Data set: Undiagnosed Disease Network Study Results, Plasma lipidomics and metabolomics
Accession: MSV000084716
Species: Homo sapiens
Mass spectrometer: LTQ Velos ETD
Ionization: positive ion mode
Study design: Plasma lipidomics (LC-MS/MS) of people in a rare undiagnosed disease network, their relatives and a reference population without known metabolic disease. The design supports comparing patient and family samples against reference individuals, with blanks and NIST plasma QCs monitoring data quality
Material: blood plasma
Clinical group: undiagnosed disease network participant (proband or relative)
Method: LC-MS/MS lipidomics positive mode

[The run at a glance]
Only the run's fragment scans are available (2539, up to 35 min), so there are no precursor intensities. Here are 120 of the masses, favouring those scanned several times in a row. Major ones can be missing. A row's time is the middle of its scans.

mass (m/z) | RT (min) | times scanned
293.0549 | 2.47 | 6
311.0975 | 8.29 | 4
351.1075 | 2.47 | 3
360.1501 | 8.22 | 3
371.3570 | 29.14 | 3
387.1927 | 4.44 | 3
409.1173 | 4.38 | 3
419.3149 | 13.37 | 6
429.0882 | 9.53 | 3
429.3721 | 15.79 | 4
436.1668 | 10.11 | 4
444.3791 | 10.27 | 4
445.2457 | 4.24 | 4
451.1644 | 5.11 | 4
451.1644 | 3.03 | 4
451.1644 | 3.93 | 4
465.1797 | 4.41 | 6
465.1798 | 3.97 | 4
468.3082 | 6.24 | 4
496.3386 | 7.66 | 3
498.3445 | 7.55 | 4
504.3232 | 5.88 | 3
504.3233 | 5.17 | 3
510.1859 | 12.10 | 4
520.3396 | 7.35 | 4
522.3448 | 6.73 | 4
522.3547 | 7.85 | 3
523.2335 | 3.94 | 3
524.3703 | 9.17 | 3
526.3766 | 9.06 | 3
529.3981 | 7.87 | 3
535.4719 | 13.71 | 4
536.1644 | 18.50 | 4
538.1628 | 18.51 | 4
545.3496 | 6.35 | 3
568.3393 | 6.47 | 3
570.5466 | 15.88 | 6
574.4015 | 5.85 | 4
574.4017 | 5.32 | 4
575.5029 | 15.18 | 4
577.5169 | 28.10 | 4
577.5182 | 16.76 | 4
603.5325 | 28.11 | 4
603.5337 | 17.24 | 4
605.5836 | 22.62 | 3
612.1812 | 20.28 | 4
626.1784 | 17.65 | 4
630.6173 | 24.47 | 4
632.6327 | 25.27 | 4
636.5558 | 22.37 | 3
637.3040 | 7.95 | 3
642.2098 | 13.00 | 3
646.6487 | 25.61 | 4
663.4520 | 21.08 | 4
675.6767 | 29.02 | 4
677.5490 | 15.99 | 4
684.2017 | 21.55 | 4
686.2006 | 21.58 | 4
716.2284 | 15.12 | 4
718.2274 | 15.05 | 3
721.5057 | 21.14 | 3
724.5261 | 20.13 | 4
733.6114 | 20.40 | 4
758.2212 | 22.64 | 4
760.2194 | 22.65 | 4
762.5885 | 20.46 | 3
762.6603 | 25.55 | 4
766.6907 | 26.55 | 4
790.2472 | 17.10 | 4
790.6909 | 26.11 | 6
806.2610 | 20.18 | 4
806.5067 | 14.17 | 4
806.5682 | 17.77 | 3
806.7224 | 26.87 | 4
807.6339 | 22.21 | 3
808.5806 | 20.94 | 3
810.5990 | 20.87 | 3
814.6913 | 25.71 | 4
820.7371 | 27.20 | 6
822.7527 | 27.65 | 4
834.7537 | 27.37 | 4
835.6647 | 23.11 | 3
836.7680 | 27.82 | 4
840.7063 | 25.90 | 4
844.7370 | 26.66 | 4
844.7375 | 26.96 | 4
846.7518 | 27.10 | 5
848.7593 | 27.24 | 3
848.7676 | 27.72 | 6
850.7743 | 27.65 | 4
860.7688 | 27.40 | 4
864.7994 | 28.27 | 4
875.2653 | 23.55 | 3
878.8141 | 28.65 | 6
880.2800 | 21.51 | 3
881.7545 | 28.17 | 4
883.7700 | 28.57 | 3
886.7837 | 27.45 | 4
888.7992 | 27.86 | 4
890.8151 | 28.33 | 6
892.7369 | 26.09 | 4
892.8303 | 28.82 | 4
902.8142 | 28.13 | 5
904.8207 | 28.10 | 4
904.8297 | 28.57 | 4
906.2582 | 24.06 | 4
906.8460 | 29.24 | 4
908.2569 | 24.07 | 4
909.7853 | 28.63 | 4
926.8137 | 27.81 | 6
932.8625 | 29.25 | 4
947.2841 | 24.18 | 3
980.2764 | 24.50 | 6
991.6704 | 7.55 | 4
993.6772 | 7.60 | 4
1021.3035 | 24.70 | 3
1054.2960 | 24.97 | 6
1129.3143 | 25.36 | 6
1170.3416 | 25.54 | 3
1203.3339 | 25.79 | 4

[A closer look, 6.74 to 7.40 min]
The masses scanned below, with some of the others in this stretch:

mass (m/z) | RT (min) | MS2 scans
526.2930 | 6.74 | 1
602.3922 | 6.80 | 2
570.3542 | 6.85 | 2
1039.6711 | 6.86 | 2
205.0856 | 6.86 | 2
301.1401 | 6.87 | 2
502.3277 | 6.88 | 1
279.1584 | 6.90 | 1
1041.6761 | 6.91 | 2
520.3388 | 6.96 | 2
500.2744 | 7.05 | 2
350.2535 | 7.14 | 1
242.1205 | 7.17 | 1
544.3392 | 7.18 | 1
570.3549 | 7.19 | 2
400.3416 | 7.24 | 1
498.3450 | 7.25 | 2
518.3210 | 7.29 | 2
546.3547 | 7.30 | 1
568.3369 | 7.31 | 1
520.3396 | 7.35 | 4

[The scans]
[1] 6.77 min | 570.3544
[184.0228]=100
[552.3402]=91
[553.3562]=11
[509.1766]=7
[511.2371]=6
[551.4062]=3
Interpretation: Composition C30H53NO7P+; not identified further. This scan alone may not settle the call.

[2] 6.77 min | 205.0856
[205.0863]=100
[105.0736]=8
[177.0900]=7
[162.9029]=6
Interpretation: Best ion formula, uncertain: C12H13O3+. This scan alone may not settle the call.

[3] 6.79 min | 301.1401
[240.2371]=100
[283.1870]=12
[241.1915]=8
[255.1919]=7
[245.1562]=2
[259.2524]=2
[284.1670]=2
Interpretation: Best ion formula, uncertain: C16H22NaO4+. This scan alone may not settle the call. Much of the strong signal is not assigned to this ion.

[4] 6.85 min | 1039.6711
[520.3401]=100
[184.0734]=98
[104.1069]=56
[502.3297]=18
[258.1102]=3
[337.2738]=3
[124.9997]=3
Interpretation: Best ion formula, uncertain: C52H101N2O14P2+. Likely class: Glycerophospholipids.
Peaks:
184.0734: C5H15NO4P+
104.1069: C5H14NO+

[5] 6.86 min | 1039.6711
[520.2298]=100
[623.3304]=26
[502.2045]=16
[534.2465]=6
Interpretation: Best ion formula, uncertain: C52H101N2O14P2+. This scan alone may not settle the call. Much of the strong signal is not assigned to this ion.

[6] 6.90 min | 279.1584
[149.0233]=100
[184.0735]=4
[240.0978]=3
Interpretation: [M+H]+ of C16H22O4; a weak lead is Dibutyl phthalate, CCCCOC(=O)c1ccccc1C(=O)OCCCC or something close to it. Likely class: Benzene and substituted derivatives.
Peaks:
149.0233: C8H5O3+

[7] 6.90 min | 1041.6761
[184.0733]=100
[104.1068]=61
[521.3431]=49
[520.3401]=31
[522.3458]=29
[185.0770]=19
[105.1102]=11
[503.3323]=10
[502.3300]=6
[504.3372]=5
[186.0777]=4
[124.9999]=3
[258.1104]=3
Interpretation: Best ion formula, uncertain: C52H101N2O14P2+. What was isolated is the M+2 isotope of that ion.

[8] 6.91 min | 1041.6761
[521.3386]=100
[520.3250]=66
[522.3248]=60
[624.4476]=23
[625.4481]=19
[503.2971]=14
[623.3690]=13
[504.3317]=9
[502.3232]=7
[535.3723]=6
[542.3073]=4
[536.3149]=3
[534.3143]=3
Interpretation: Best ion formula, uncertain: C52H101N2O14P2+. What was isolated is the M+2 isotope of that ion.

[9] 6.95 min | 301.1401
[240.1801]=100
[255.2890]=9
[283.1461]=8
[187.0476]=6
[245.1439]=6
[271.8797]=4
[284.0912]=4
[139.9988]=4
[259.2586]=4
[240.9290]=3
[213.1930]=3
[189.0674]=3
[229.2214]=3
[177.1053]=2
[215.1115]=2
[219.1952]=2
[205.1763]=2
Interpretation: Best ion formula, uncertain: C16H22NaO4+. This scan alone may not settle the call.

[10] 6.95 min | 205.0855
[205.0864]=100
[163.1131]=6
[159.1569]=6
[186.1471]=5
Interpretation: Best ion formula, uncertain: C12H13O3+.

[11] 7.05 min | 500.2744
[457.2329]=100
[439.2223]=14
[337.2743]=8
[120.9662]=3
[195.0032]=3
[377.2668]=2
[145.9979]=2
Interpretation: Tentatively the lipid LPE 18:2 (C23H44NO7P, [M+Na]+).
Peaks:
457.2329: C21H39NaO7P+ loss of C2H5N
439.2223: C21H37NaO6P+ loss of C2H7NO
337.2743: C21H37O3+

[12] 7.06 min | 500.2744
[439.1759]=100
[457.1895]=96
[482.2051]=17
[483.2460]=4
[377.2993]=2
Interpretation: Composition C23H44NNaO7P+; not identified further. This scan alone may not settle the call. Much of the strong signal is not assigned to this ion.

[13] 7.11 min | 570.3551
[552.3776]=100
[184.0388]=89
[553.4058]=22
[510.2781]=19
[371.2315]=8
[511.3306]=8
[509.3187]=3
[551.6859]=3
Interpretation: Best ion formula, uncertain: C30H53NO7P+. This scan alone may not settle the call. Much of the strong signal is not assigned to this ion.

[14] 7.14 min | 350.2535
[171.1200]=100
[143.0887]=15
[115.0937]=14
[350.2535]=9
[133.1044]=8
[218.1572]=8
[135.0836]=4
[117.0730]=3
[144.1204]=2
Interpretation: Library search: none. Ranked ion formulas (unconfirmed): C18H40NOS2+ 0.12.

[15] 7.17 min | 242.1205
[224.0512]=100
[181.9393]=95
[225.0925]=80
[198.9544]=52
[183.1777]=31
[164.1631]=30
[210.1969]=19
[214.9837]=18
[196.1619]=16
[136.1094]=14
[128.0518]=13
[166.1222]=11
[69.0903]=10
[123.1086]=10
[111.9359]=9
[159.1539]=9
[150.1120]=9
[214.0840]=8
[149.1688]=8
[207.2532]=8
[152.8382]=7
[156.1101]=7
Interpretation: Best ion formula, uncertain: C12H20NO2S+. This scan alone may not settle the call. Much of the strong signal is not assigned to this ion.

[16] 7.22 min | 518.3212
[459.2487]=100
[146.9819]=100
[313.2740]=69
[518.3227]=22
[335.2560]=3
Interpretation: Tentatively the lipid LPC 16:0 (C24H50NO7P, [M+Na]+).
Peaks:
518.3227: precursor
459.2487: C21H41NaO7P+ loss of C3H9N
313.2740: C19H37O3+
146.9819: C2H5NaO4P+

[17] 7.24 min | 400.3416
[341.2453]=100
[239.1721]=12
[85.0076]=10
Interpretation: Composition C23H46NO4+; not identified further. This scan alone may not settle the call. Much of the strong signal is not assigned to this ion.

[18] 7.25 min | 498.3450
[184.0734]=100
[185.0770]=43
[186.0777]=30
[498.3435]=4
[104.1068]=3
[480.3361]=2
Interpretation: Best ion formula, uncertain: C24H51NO7P+. Likely class: Glycerophospholipids. What was isolated is the M+2 isotope of that ion.

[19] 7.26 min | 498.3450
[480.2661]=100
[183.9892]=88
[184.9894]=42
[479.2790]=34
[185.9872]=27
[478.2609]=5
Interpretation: Best ion formula, uncertain: C24H51NO7P+. What was isolated is the M+2 isotope of that ion.

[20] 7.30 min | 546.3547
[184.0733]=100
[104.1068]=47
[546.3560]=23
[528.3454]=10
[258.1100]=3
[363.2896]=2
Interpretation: Level 3: LPC 20:3 | C28H52NO7P | [M+H]+.
Peaks:
546.3560: precursor
528.3454: C28H51NO6P+ loss of H2O
184.0733: C5H15NO4P+
104.1068: C5H14NO+

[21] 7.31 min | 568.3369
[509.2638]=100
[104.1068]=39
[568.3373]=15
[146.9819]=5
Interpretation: Elutes with scan 20, and together they fit one molecule, C28H52NO7P, as [M+H]+ there and [M+Na]+ here. So this ion is probably C28H52NNaO7P+.
Peaks:
568.3373: precursor
509.2638: C25H43NaO7P+ loss of C3H9N
146.9819: C2H5NaO4P+
104.1068: C5H14NO+

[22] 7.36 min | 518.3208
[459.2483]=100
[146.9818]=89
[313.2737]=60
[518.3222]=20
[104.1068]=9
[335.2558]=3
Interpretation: Tentatively the lipid LPC 16:0 (C24H50NO7P, [M+Na]+).
Peaks:
518.3222: precursor
459.2483: C21H41NaO7P+ loss of C3H9N
313.2737: C19H37O3+
146.9818: C2H5NaO4P+
104.1068: C5H14NO+

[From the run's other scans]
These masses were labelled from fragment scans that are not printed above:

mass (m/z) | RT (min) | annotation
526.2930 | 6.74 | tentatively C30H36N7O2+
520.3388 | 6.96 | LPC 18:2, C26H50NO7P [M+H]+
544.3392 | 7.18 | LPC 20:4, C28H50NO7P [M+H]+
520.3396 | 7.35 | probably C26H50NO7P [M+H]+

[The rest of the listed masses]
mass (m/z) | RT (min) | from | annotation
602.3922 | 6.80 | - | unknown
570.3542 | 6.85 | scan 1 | probably C30H53NO7P+
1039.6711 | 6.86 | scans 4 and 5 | tentatively C52H101N2O14P2+
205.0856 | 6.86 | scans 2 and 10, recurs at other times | tentatively C12H13O3+ (perhaps background, or a peak's tail)
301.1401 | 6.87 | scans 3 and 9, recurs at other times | tentatively C16H22NaO4+ (the spectrum may be mixed) (perhaps background, or a peak's tail)
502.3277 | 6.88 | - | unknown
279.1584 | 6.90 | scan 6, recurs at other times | tentatively Dibutyl phthalate or an isomer, C16H22O4 [M+H]+, usually a lab contaminant (perhaps background, or a peak's tail)
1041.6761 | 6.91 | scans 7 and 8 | perhaps an isotope peak of C52H101N2O14P2+
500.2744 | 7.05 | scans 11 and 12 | tentatively LPE 18:2, C23H44NO7P [M+Na]+
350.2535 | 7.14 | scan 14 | unknown
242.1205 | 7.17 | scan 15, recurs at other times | tentatively C12H20NO2S+ (the spectrum may be mixed) (perhaps background, or a peak's tail)
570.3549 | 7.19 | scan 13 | tentatively C30H53NO7P+ (the spectrum may be mixed)
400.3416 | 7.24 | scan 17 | probably C23H46NO4+ (the spectrum may be mixed)
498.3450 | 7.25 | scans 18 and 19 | perhaps an isotope peak of C24H51NO7P+
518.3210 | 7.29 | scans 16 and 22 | tentatively LPC 16:0, C24H50NO7P [M+Na]+
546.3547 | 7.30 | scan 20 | LPC 20:3, C28H52NO7P [M+H]+
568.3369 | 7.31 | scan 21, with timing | probably [M+Na]+ of the molecule that gives 546.3547 (LPC 20:3)

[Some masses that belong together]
- At 7.30 min, 2 masses probably come from one molecule, LPC 20:3 (C28H52NO7P): 546.3547 [M+H]+ and 568.3369 [M+Na]+.